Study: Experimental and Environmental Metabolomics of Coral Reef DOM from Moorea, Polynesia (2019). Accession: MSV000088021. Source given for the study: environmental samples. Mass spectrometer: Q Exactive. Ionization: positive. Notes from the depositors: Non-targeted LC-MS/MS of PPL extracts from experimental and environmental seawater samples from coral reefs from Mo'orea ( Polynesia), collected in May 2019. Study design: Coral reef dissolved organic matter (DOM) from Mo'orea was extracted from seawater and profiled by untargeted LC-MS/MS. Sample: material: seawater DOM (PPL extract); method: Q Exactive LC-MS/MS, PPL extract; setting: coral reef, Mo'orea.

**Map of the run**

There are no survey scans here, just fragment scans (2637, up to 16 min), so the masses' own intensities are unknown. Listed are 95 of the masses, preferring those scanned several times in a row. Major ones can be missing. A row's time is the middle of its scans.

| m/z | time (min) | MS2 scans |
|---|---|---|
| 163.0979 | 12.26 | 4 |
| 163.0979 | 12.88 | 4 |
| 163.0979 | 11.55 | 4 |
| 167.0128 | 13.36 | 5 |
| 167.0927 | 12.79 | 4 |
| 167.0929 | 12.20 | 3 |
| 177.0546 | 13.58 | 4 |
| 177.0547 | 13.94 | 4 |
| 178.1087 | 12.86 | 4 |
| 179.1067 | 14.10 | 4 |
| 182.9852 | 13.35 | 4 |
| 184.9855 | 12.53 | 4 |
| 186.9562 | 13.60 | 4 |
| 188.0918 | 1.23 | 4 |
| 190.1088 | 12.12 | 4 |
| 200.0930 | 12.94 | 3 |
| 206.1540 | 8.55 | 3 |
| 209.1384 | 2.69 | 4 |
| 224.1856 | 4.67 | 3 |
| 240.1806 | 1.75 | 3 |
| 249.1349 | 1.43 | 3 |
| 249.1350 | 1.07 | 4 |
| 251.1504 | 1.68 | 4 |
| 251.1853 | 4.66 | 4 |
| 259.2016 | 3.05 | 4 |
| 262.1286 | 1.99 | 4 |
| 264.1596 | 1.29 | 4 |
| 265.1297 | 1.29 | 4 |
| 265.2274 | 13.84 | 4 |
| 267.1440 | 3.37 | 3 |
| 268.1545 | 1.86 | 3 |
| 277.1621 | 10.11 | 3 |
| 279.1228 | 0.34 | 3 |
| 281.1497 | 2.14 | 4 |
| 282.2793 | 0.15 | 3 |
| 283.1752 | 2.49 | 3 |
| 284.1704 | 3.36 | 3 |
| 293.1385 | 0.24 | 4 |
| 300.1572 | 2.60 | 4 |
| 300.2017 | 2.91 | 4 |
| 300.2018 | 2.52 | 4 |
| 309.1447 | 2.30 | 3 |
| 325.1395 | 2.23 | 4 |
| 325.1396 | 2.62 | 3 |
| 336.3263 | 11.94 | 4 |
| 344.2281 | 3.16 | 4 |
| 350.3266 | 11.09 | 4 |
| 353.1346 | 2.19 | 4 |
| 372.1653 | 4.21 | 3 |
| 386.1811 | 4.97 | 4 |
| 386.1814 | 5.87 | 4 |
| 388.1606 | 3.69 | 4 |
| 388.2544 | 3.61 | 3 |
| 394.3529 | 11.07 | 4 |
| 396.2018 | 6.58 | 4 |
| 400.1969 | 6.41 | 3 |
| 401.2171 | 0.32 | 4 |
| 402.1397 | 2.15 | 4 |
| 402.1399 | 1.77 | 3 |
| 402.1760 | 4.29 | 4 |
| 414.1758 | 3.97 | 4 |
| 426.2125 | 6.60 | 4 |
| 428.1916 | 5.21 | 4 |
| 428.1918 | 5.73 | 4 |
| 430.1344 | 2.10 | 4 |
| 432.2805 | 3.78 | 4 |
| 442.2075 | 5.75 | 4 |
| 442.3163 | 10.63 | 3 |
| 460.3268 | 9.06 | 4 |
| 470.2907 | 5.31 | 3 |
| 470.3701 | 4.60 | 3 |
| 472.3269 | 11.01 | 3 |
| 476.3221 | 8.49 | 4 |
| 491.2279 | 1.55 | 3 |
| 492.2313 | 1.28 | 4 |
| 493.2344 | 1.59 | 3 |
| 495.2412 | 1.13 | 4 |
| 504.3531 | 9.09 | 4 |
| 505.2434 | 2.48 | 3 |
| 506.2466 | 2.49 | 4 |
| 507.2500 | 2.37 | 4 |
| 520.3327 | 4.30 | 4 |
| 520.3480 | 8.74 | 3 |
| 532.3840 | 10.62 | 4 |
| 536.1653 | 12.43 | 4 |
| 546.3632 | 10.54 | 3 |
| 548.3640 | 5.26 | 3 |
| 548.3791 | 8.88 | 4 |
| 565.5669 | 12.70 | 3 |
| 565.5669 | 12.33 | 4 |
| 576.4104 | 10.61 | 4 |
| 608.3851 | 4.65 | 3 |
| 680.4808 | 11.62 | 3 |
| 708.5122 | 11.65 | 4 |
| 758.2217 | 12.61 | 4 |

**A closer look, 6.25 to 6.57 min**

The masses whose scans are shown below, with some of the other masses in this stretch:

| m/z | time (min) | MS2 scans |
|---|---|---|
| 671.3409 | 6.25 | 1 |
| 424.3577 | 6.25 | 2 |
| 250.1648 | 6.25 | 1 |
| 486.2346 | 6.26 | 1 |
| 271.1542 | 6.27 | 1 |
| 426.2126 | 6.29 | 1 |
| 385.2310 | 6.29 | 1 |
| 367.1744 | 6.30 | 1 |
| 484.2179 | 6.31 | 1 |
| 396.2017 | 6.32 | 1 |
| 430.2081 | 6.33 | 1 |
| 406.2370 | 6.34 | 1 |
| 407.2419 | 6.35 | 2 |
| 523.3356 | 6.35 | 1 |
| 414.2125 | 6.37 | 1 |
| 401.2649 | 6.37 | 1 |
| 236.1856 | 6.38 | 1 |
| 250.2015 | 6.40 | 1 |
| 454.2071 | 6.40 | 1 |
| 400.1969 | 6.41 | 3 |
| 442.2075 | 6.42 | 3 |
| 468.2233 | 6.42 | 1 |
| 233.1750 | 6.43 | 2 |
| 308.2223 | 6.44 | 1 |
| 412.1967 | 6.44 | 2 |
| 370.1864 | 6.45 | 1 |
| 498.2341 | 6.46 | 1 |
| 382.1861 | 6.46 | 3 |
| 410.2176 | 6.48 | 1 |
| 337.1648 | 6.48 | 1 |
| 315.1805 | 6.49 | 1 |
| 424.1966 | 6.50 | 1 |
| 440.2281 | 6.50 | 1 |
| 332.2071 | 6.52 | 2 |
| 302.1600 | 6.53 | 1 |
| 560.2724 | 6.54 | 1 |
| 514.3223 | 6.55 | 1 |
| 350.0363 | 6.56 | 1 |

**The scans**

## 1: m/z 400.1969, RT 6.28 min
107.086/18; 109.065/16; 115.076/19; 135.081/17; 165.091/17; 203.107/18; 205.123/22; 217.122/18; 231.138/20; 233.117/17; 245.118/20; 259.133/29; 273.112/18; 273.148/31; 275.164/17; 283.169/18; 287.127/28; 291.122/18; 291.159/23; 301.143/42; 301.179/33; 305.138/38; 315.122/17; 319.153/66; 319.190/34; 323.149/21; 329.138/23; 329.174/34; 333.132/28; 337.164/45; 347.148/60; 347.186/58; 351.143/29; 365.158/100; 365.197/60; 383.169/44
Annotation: Likely formula C19H26O8 ([M+NH4]+, ion C19H30NO8+). (p = 0.95).
Annotated peaks:
- m/z 107.086 C8H11+
- m/z 109.065 C7H9O+
- m/z 115.076 C6H11O2+
- m/z 135.081 C9H11O+
- m/z 165.091 C10H13O2+
- m/z 203.107 C13H15O2+
- m/z 205.123 C13H17O2+
- m/z 217.122 C14H17O2+
- m/z 231.138 C15H19O2+
- m/z 233.117 C14H17O3+
- m/z 259.133 C16H19O3+
- m/z 273.112 C16H17O4+
- m/z 273.148 C17H21O3+
- m/z 275.164 C17H23O3+
- m/z 287.127 C17H19O4+
- m/z 291.122 C16H19O5+
- m/z 291.159 C17H23O4+
- m/z 301.143 C18H21O4+
- m/z 305.138 C17H21O5+
- m/z 315.122 C18H19O5+
- m/z 319.153 C18H23O5+
- m/z 323.149 C17H23O6+ loss of C2H7NO2
- m/z 329.138 C19H21O5+
- m/z 333.132 C18H21O6+
- m/z 337.164 C18H25O6+ loss of CH5NO2
- m/z 351.143 C18H23O7+
- m/z 365.158 C19H25O7+ loss of H2O + NH3
- m/z 383.169 C19H27O8+ loss of NH3

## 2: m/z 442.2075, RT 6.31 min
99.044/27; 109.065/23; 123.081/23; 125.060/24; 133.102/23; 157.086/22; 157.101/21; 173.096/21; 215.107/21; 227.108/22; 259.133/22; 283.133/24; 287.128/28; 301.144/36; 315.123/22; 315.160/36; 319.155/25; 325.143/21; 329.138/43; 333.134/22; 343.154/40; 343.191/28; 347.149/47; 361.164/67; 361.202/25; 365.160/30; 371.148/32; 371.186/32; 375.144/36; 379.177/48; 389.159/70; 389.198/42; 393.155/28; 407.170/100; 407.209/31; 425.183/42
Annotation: Likely formula C21H28O9 ([M+NH4]+, ion C21H32NO9+). (p = 0.97).
Annotated peaks:
- m/z 99.044 C5H7O2+
- m/z 109.065 C7H9O+
- m/z 123.081 C8H11O+
- m/z 125.060 C7H9O2+
- m/z 133.102 C10H13+
- m/z 157.086 C8H13O3+
- m/z 157.101 C12H13+
- m/z 173.096 C12H13O+
- m/z 215.107 C14H15O2+
- m/z 227.108 C15H15O2+
- m/z 259.133 C16H19O3+
- m/z 283.133 C18H19O3+
- m/z 301.144 C18H21O4+
- m/z 315.123 C18H19O5+
- m/z 315.160 C19H23O4+
- m/z 319.155 C18H23O5+
- m/z 325.143 C20H21O4+
- m/z 329.138 C19H21O5+
- m/z 333.134 C18H21O6+
- m/z 343.154 C20H23O5+
- m/z 347.149 C19H23O6+
- m/z 361.164 C20H25O6+
- m/z 365.160 C19H25O7+ loss of C2H7NO2
- m/z 371.148 C21H23O6+
- m/z 375.144 C20H23O7+
- m/z 379.177 C20H27O7+ loss of CH5NO2
- m/z 389.159 C21H25O7+ loss of 2 H2O + NH3
- m/z 393.155 C20H25O8+
- m/z 407.170 C21H27O8+ loss of H2O + NH3

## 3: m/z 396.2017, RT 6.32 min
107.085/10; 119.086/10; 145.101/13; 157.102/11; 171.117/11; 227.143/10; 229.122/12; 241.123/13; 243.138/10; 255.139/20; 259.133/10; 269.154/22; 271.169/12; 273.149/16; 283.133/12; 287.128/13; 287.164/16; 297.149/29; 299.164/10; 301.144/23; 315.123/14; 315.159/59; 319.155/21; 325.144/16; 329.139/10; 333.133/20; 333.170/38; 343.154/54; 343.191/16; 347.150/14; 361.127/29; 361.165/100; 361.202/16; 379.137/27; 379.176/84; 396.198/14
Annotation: Likely formula C20H26O7 ([M+NH4]+, ion C20H30NO7+). (p = 0.99).
Annotated peaks:
- m/z 107.085 C8H11+
- m/z 119.086 C9H11+
- m/z 145.101 C11H13+
- m/z 157.102 C12H13+
- m/z 171.117 C13H15+
- m/z 227.143 C16H19O+
- m/z 229.122 C15H17O2+
- m/z 243.138 C16H19O2+
- m/z 255.139 C17H19O2+
- m/z 259.133 C16H19O3+
- m/z 269.154 C18H21O2+
- m/z 271.169 C18H23O2+
- m/z 273.149 C17H21O3+
- m/z 283.133 C18H19O3+
- m/z 287.128 C17H19O4+
- m/z 287.164 C18H23O3+
- m/z 297.149 C19H21O3+
- m/z 299.164 C19H23O3+
- m/z 301.144 C18H21O4+
- m/z 315.123 C18H19O5+
- m/z 315.159 C19H23O4+
- m/z 319.155 C18H23O5+ loss of C2H7NO2
- m/z 325.144 C20H21O4+
- m/z 329.139 C19H21O5+
- m/z 333.133 C18H21O6+
- m/z 333.170 C19H25O5+ loss of CH5NO2
- m/z 343.154 C20H23O5+ loss of 2 H2O + NH3
- m/z 347.150 C19H23O6+
- m/z 361.165 C20H25O6+ loss of H2O + NH3
- m/z 379.176 C20H27O7+ loss of NH3
- m/z 396.198 C20H30NO7+ (precursor)

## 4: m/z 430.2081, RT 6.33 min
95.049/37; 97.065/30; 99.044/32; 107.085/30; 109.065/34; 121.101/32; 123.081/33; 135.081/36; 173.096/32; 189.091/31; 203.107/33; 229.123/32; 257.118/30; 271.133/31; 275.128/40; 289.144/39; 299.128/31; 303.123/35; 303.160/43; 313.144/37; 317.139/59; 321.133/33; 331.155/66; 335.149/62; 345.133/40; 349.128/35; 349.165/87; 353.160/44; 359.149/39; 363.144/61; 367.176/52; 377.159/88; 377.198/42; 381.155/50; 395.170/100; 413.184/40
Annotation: Likely formula C20H28O9 ([M+NH4]+, ion C20H32NO9+). (p = 0.98).
Annotated peaks:
- m/z 95.049 C6H7O+
- m/z 97.065 C6H9O+
- m/z 99.044 C5H7O2+
- m/z 107.085 C8H11+
- m/z 109.065 C7H9O+
- m/z 121.101 C9H13+
- m/z 123.081 C8H11O+
- m/z 135.081 C9H11O+
- m/z 173.096 C12H13O+
- m/z 189.091 C12H13O2+
- m/z 203.107 C13H15O2+
- m/z 229.123 C15H17O2+
- m/z 271.133 C17H19O3+
- m/z 289.144 C17H21O4+
- m/z 299.128 C18H19O4+
- m/z 303.123 C17H19O5+
- m/z 303.160 C18H23O4+
- m/z 313.144 C19H21O4+
- m/z 317.139 C18H21O5+
- m/z 321.133 C17H21O6+
- m/z 331.155 C19H23O5+
- m/z 335.149 C18H23O6+
- m/z 345.133 C19H21O6+
- m/z 349.128 C18H21O7+
- m/z 349.165 C19H25O6+
- m/z 353.160 C18H25O7+ loss of C2H7NO2
- m/z 359.149 C20H23O6+
- m/z 363.144 C19H23O7+
- m/z 367.176 C19H27O7+ loss of CH5NO2
- m/z 377.159 C20H25O7+ loss of 2 H2O + NH3
- m/z 381.155 C19H25O8+
- m/z 395.170 C20H27O8+ loss of H2O + NH3

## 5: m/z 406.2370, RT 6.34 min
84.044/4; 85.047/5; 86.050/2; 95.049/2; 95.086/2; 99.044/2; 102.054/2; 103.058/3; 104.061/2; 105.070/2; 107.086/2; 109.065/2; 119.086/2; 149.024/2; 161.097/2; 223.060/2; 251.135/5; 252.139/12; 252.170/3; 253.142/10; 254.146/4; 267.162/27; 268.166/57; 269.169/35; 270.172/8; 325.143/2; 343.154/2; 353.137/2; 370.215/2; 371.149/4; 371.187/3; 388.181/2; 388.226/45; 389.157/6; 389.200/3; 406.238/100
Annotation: Mass differences fit H2O to 388.226. By mass alone: 84.044 C4H6NO+. Ranked ion formulas (unconfirmed): C18H36N3O5S+ 0.42. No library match.

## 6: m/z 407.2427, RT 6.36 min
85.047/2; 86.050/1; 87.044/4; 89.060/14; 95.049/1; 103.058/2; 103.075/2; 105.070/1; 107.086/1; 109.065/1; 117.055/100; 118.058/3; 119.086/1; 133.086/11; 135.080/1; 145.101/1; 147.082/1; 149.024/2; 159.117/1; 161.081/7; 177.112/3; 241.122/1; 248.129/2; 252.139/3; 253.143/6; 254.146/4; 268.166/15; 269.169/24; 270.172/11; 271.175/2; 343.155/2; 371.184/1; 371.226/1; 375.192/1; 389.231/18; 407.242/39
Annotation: Mass differences fit H2O to 389.231. By mass alone: 161.081 C7H13O4+, 133.086 C6H13O3+, 117.055 C5H9O3+, 89.060 C4H9O2+. Formula: undetermined. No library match.

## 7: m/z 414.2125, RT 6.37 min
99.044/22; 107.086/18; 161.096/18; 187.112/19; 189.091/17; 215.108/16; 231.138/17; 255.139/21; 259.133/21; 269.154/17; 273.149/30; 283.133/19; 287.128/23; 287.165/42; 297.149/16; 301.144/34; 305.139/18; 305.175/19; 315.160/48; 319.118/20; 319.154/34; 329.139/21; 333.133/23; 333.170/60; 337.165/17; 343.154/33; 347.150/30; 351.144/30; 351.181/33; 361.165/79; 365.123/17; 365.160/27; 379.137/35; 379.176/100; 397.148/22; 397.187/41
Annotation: Likely formula C20H28O8 ([M+NH4]+, ion C20H32NO8+). (p = 0.95).
Annotated peaks:
- m/z 99.044 C5H7O2+
- m/z 107.086 C8H11+
- m/z 161.096 C11H13O+
- m/z 187.112 C13H15O+
- m/z 189.091 C12H13O2+
- m/z 215.108 C14H15O2+
- m/z 231.138 C15H19O2+
- m/z 255.139 C17H19O2+
- m/z 269.154 C18H21O2+
- m/z 273.149 C17H21O3+
- m/z 283.133 C18H19O3+
- m/z 287.128 C17H19O4+
- m/z 287.165 C18H23O3+
- m/z 297.149 C19H21O3+
- m/z 301.144 C18H21O4+
- m/z 305.139 C17H21O5+
- m/z 305.175 C18H25O4+
- m/z 315.160 C19H23O4+
- m/z 319.118 C17H19O6+
- m/z 319.154 C18H23O5+
- m/z 329.139 C19H21O5+
- m/z 333.133 C18H21O6+
- m/z 333.170 C19H25O5+
- m/z 337.165 C18H25O6+ loss of C2H7NO2
- m/z 343.154 C20H23O5+
- m/z 347.150 C19H23O6+
- m/z 351.144 C18H23O7+
- m/z 351.181 C19H27O6+ loss of CH5NO2
- m/z 361.165 C20H25O6+ loss of 2 H2O + NH3
- m/z 365.160 C19H25O7+
- m/z 379.176 C20H27O7+ loss of H2O + NH3
- m/z 397.187 C20H29O8+ loss of NH3

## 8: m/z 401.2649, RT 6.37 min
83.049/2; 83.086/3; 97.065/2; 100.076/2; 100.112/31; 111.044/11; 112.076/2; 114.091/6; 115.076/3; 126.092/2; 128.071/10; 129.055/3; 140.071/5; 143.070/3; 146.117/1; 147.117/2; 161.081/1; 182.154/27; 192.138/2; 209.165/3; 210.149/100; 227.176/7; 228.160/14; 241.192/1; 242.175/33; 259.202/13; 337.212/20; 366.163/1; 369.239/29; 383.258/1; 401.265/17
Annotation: Likely formula C20H36N2O6 ([M+H]+, ion C20H37N2O6+). (p = 1.00).
Annotated peaks:
- m/z 100.112 C6H14N+
- m/z 111.044 C6H7O2+
- m/z 114.091 C6H12NO+
- m/z 128.071 C6H10NO2+
- m/z 140.071 C7H10NO2+
- m/z 182.154 C11H20NO+
- m/z 210.149 C12H20NO2+
- m/z 227.176 C12H23N2O2+
- m/z 228.160 C12H22NO3+
- m/z 242.175 C13H24NO3+
- m/z 259.202 C13H27N2O3+
- m/z 337.212 C18H29N2O4+
- m/z 369.239 C19H33N2O5+ loss of CH4O
- m/z 401.265 C20H37N2O6+ (precursor)
Candidates for C20H36N2O6 [M+H]+, with the chance of each:
- 0.24 COC(=O)CCCCC(=O)NCCCCCCNC(=O)CCCCC(=O)OC
- 0.03 O=C(O)CCCCCC(=O)NCCCCCCNC(=O)CCCCCC(=O)O
- 0.73 none of these

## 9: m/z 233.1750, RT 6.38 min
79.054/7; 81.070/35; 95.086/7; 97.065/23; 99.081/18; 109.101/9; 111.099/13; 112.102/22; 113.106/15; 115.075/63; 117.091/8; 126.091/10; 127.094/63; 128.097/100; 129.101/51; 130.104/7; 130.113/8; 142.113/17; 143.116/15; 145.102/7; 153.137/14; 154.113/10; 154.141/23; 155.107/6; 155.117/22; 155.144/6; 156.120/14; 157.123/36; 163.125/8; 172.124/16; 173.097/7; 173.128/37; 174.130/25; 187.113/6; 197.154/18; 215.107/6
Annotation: Mass differences fit 2 H2O to 197.154. By mass alone: 157.123 C9H17O2+, 117.091 C6H13O2+, 115.075 C6H11O2+, 99.081 C6H11O+. Formula: undetermined. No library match.

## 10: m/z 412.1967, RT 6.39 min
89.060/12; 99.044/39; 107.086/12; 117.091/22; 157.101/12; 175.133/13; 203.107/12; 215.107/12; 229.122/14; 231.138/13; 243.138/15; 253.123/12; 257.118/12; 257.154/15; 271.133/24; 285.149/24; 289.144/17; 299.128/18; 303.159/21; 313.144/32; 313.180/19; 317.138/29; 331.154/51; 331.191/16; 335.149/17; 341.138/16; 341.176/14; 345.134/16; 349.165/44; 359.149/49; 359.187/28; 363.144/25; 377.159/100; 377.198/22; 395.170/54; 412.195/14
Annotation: Likely formula C20H26O8 ([M+NH4]+, ion C20H30NO8+). (p = 0.97).
Annotated peaks:
- m/z 89.060 C4H9O2+
- m/z 99.044 C5H7O2+
- m/z 107.086 C8H11+
- m/z 117.091 C6H13O2+
- m/z 157.101 C12H13+
- m/z 175.133 C9H19O3+
- m/z 203.107 C13H15O2+
- m/z 215.107 C14H15O2+
- m/z 229.122 C15H17O2+
- m/z 231.138 C15H19O2+
- m/z 243.138 C16H19O2+
- m/z 253.123 C17H17O2+
- m/z 257.154 C17H21O2+
- m/z 271.133 C17H19O3+
- m/z 285.149 C18H21O3+
- m/z 289.144 C17H21O4+
- m/z 299.128 C18H19O4+
- m/z 303.159 C18H23O4+
- m/z 313.144 C19H21O4+
- m/z 317.138 C18H21O5+
- m/z 331.154 C19H23O5+
- m/z 335.149 C18H23O6+ loss of C2H7NO2
- m/z 341.138 C20H21O5+
- m/z 345.134 C19H21O6+
- m/z 349.165 C19H25O6+ loss of CH5NO2
- m/z 359.149 C20H23O6+ loss of 2 H2O + NH3
- m/z 363.144 C19H23O7+
- m/z 377.159 C20H25O7+ loss of H2O + NH3
- m/z 395.170 C20H27O8+ loss of NH3
- m/z 412.195 C20H30NO8+ (precursor)

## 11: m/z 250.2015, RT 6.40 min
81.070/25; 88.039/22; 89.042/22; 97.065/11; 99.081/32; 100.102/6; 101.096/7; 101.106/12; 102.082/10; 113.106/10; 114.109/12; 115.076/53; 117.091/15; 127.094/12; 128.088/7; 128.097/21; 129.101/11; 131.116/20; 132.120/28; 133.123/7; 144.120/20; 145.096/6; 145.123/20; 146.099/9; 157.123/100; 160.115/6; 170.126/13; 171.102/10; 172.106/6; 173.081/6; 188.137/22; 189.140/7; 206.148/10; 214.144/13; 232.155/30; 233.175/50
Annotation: Ion formula C12H28NO4+; adduct and structure open. (p = 0.99).
Annotated peaks:
- m/z 81.070 C6H9+
- m/z 97.065 C6H9O+
- m/z 99.081 C6H11O+
- m/z 101.096 C6H13O+
- m/z 115.076 C6H11O2+
- m/z 117.091 C6H13O2+
- m/z 145.123 C8H17O2+
- m/z 157.123 C9H17O2+
- m/z 233.175 C12H25O4+ loss of NH3

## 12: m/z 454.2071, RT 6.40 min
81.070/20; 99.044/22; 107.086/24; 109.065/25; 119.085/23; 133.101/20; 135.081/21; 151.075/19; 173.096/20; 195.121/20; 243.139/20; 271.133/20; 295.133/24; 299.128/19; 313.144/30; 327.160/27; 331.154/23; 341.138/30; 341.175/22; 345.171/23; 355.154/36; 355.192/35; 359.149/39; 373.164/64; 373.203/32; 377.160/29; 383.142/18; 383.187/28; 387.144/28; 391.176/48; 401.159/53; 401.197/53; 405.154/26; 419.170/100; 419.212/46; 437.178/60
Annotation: Likely formula C22H28O9 ([M+NH4]+, ion C22H32NO9+). (p = 0.96).
Annotated peaks:
- m/z 81.070 C6H9+
- m/z 99.044 C5H7O2+
- m/z 107.086 C8H11+
- m/z 109.065 C7H9O+
- m/z 119.085 C9H11+
- m/z 133.101 C10H13+
- m/z 135.081 C9H11O+
- m/z 151.075 C9H11O2+
- m/z 173.096 C12H13O+
- m/z 243.139 C16H19O2+
- m/z 271.133 C17H19O3+
- m/z 295.133 C19H19O3+
- m/z 313.144 C19H21O4+
- m/z 327.160 C20H23O4+
- m/z 331.154 C19H23O5+
- m/z 341.138 C20H21O5+
- m/z 341.175 C21H25O4+
- m/z 345.171 C20H25O5+
- m/z 355.154 C21H23O5+
- m/z 359.149 C20H23O6+
- m/z 373.164 C21H25O6+
- m/z 377.160 C20H25O7+ loss of C2H7NO2
- m/z 387.144 C21H23O7+
- m/z 391.176 C21H27O7+ loss of CH5NO2
- m/z 401.159 C22H25O7+ loss of 2 H2O + NH3
- m/z 405.154 C21H25O8+
- m/z 419.170 C22H27O8+ loss of H2O + NH3

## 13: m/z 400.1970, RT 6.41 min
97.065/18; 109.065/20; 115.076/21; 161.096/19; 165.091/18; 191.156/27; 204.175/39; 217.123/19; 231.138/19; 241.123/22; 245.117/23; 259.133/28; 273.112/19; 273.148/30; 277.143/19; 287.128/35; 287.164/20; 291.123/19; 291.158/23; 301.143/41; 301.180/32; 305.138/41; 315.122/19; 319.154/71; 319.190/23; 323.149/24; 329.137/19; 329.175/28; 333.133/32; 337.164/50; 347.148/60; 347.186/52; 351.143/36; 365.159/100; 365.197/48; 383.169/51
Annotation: Ion formula C19H30NO8+; adduct and structure open. (p = 1.00).
Annotated peaks:
- m/z 97.065 C6H9O+
- m/z 109.065 C7H9O+
- m/z 115.076 C6H11O2+
- m/z 161.096 C11H13O+
- m/z 165.091 C10H13O2+
- m/z 204.175 C14H22N+
- m/z 217.123 C14H17O2+
- m/z 231.138 C15H19O2+
- m/z 241.123 C16H17O2+
- m/z 259.133 C16H19O3+
- m/z 273.112 C16H17O4+
- m/z 273.148 C17H21O3+
- m/z 277.143 C16H21O4+
- m/z 287.128 C17H19O4+
- m/z 287.164 C18H23O3+
- m/z 291.123 C16H19O5+
- m/z 291.158 C17H23O4+
- m/z 301.143 C18H21O4+
- m/z 305.138 C17H21O5+
- m/z 315.122 C18H19O5+
- m/z 319.154 C18H23O5+
- m/z 323.149 C17H23O6+ loss of C2H7NO2
- m/z 329.137 C19H21O5+
- m/z 333.133 C18H21O6+
- m/z 337.164 C18H25O6+ loss of CH5NO2
- m/z 347.148 C19H23O6+ loss of 2 H2O + NH3
- m/z 351.143 C18H23O7+
- m/z 365.159 C19H25O7+ loss of H2O + NH3
- m/z 383.169 C19H27O8+ loss of NH3

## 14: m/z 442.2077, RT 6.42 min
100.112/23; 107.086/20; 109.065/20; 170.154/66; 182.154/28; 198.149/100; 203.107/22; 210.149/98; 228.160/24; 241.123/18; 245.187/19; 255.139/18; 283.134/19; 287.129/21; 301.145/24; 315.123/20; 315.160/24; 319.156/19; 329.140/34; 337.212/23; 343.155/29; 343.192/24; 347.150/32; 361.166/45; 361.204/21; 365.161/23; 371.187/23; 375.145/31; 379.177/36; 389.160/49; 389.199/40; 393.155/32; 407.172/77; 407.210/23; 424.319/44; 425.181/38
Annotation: Ion formula C21H32NO9+; adduct and structure open. (p = 0.99).
Annotated peaks:
- m/z 107.086 C8H11+
- m/z 109.065 C7H9O+
- m/z 170.154 C10H20NO+
- m/z 182.154 C11H20NO+
- m/z 198.149 C11H20NO2+
- m/z 203.107 C13H15O2+
- m/z 210.149 C12H20NO2+
- m/z 228.160 C12H22NO3+
- m/z 241.123 C16H17O2+
- m/z 315.123 C18H19O5+
- m/z 315.160 C19H23O4+
- m/z 343.155 C20H23O5+
- m/z 347.150 C19H23O6+
- m/z 361.166 C20H25O6+
- m/z 365.161 C19H25O7+ loss of C2H7NO2
- m/z 375.145 C20H23O7+
- m/z 389.160 C21H25O7+ loss of 2 H2O + NH3
- m/z 393.155 C20H25O8+
- m/z 407.172 C21H27O8+ loss of H2O + NH3
- m/z 425.181 C21H29O9+ loss of NH3

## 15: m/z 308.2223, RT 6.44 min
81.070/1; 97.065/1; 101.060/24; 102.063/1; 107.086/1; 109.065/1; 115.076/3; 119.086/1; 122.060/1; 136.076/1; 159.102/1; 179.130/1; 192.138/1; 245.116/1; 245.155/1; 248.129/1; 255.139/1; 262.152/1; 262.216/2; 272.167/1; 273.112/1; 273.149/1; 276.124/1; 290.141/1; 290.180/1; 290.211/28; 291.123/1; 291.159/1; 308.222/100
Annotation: Likely formula C18H29NO3 ([M+H]+, ion C18H30NO3+). (p = 0.88).
Annotated peaks:
- m/z 97.065 C6H9O+
- m/z 101.060 C5H9O2+
- m/z 115.076 C6H11O2+
- m/z 136.076 C8H10NO+
- m/z 262.216 C17H28NO+ loss of CH2O2
- m/z 290.211 C18H28NO2+ loss of H2O
- m/z 308.222 C18H30NO3+ (precursor)

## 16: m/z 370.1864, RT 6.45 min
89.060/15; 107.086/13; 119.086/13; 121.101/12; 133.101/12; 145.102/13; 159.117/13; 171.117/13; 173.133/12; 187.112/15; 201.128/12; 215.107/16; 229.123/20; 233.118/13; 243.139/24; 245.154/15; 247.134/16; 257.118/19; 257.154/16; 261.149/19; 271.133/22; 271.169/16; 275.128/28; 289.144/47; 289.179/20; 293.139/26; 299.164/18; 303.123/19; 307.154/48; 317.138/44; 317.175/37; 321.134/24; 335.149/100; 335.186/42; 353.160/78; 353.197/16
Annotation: Likely formula C18H24O7 ([M+NH4]+, ion C18H28NO7+). (p = 0.99).
Annotated peaks:
- m/z 89.060 C4H9O2+
- m/z 107.086 C8H11+
- m/z 119.086 C9H11+
- m/z 121.101 C9H13+
- m/z 133.101 C10H13+
- m/z 145.102 C11H13+
- m/z 159.117 C12H15+
- m/z 171.117 C13H15+
- m/z 173.133 C13H17+
- m/z 187.112 C13H15O+
- m/z 201.128 C14H17O+
- m/z 229.123 C15H17O2+
- m/z 233.118 C14H17O3+
- m/z 243.139 C16H19O2+
- m/z 245.154 C16H21O2+
- m/z 247.134 C15H19O3+
- m/z 257.118 C16H17O3+
- m/z 257.154 C17H21O2+
- m/z 261.149 C16H21O3+
- m/z 271.133 C17H19O3+
- m/z 275.128 C16H19O4+
- m/z 289.144 C17H21O4+
- m/z 293.139 C16H21O5+ loss of C2H7NO2
- m/z 303.123 C17H19O5+
- m/z 307.154 C17H23O5+ loss of CH5NO2
- m/z 317.138 C18H21O5+ loss of 2 H2O + NH3
- m/z 321.134 C17H21O6+
- m/z 335.149 C18H23O6+ loss of H2O + NH3
- m/z 353.160 C18H25O7+ loss of NH3

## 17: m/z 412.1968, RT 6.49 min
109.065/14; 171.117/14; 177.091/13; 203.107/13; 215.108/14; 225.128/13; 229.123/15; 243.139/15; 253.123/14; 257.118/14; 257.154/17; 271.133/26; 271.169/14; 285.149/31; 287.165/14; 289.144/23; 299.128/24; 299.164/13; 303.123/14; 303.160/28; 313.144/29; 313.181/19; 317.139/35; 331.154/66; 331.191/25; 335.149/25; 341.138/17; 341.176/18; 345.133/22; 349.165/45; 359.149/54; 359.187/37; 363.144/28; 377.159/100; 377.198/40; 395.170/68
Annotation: Likely formula C20H26O8 ([M+NH4]+, ion C20H30NO8+). (p = 0.97).
Annotated peaks:
- m/z 109.065 C7H9O+
- m/z 171.117 C13H15+
- m/z 177.091 C11H13O2+
- m/z 203.107 C13H15O2+
- m/z 215.108 C14H15O2+
- m/z 225.128 C16H17O+
- m/z 229.123 C15H17O2+
- m/z 243.139 C16H19O2+
- m/z 253.123 C17H17O2+
- m/z 257.154 C17H21O2+
- m/z 271.133 C17H19O3+
- m/z 271.169 C18H23O2+
- m/z 285.149 C18H21O3+
- m/z 287.165 C18H23O3+
- m/z 289.144 C17H21O4+
- m/z 299.128 C18H19O4+
- m/z 299.164 C19H23O3+
- m/z 303.123 C17H19O5+
- m/z 303.160 C18H23O4+
- m/z 313.144 C19H21O4+
- m/z 317.139 C18H21O5+
- m/z 331.154 C19H23O5+
- m/z 335.149 C18H23O6+ loss of C2H7NO2
- m/z 341.138 C20H21O5+
- m/z 345.133 C19H21O6+
- m/z 349.165 C19H25O6+ loss of CH5NO2
- m/z 359.149 C20H23O6+ loss of 2 H2O + NH3
- m/z 363.144 C19H23O7+
- m/z 377.159 C20H25O7+ loss of H2O + NH3
- m/z 395.170 C20H27O8+ loss of NH3

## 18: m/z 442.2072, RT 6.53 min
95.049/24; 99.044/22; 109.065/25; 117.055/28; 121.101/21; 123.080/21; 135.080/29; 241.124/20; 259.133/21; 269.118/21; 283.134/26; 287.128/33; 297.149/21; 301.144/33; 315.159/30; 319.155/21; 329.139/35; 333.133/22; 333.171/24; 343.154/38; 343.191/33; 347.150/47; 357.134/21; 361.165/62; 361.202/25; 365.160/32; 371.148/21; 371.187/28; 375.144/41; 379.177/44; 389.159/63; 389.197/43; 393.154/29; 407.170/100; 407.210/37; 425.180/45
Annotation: Likely formula C21H28O9 ([M+NH4]+, ion C21H32NO9+). (p = 0.97).
Annotated peaks:
- m/z 95.049 C6H7O+
- m/z 99.044 C5H7O2+
- m/z 109.065 C7H9O+
- m/z 117.055 C5H9O3+
- m/z 121.101 C9H13+
- m/z 123.080 C8H11O+
- m/z 135.080 C9H11O+
- m/z 259.133 C16H19O3+
- m/z 283.134 C18H19O3+
- m/z 297.149 C19H21O3+
- m/z 301.144 C18H21O4+
- m/z 315.159 C19H23O4+
- m/z 319.155 C18H23O5+
- m/z 329.139 C19H21O5+
- m/z 333.133 C18H21O6+
- m/z 333.171 C19H25O5+
- m/z 343.154 C20H23O5+
- m/z 347.150 C19H23O6+
- m/z 357.134 C20H21O6+
- m/z 361.165 C20H25O6+
- m/z 365.160 C19H25O7+ loss of C2H7NO2
- m/z 371.148 C21H23O6+
- m/z 375.144 C20H23O7+
- m/z 389.159 C21H25O7+ loss of 2 H2O + NH3
- m/z 393.154 C20H25O8+
- m/z 407.170 C21H27O8+ loss of H2O + NH3
- m/z 425.180 C21H29O9+ loss of NH3

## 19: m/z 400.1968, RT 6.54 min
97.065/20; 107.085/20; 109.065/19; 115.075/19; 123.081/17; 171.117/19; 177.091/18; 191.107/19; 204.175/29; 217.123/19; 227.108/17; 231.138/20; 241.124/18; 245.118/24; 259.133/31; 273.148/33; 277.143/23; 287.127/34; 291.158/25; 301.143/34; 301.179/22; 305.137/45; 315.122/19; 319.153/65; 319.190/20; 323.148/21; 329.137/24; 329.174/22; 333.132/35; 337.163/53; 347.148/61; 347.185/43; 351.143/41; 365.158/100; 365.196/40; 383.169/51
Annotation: Ion formula C19H30NO8+; adduct and structure open.

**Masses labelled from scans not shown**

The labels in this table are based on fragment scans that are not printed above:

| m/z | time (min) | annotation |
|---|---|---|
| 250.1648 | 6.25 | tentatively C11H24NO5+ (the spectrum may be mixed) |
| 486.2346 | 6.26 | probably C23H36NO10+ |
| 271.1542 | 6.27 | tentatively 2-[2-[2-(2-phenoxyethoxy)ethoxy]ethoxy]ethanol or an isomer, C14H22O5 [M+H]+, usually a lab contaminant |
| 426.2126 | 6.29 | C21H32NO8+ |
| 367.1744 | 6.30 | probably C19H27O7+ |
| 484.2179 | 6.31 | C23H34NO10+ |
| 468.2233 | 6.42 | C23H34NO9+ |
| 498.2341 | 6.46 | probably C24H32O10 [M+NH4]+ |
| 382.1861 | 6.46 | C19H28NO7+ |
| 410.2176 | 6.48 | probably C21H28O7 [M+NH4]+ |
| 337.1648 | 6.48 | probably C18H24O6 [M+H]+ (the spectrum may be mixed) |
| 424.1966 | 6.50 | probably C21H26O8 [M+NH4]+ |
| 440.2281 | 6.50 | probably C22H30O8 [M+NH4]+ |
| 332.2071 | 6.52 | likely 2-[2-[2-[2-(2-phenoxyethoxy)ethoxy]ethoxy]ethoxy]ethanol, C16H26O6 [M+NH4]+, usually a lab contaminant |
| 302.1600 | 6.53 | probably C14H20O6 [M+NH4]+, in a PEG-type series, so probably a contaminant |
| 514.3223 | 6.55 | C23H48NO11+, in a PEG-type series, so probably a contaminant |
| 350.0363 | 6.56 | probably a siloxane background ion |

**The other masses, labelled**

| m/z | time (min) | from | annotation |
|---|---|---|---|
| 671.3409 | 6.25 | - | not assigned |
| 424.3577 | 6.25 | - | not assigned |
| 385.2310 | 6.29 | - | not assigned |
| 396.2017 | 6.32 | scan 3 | probably C20H26O7 [M+NH4]+ |
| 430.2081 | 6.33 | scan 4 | probably C20H28O9 [M+NH4]+ |
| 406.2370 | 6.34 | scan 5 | not assigned |
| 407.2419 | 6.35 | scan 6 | not assigned |
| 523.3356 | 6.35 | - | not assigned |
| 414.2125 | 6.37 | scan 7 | probably C20H28O8 [M+NH4]+ |
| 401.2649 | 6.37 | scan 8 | probably C20H36N2O6 [M+H]+ |
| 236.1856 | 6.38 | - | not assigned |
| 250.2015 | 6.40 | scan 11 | C12H28NO4+ |
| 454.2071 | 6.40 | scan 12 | probably C22H28O9 [M+NH4]+ |
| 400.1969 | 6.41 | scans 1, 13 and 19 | probably C19H26O8 [M+NH4]+ |
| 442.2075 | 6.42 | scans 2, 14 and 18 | probably C21H28O9 [M+NH4]+ |
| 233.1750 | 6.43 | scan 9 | not assigned |
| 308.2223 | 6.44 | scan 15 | probably C18H29NO3 [M+H]+ |
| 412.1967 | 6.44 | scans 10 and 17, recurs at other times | probably C20H26O8 [M+NH4]+ (perhaps background, or a peak's tail) |
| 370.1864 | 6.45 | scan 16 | probably C18H24O7 [M+NH4]+ |
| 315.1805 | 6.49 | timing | probably [M+H]+ of the molecule that gives 332.2071 (C16H26O6), usually a lab contaminant |
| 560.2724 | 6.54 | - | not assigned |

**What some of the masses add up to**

- At 6.52 min, 2 masses probably come from one molecule, likely 2-[2-[2-[2-(2-phenoxyethoxy)ethoxy]ethoxy]ethoxy]ethanol (C16H26O6), usually a lab contaminant: 332.2071 [M+NH4]+ and 315.1805 [M+H]+.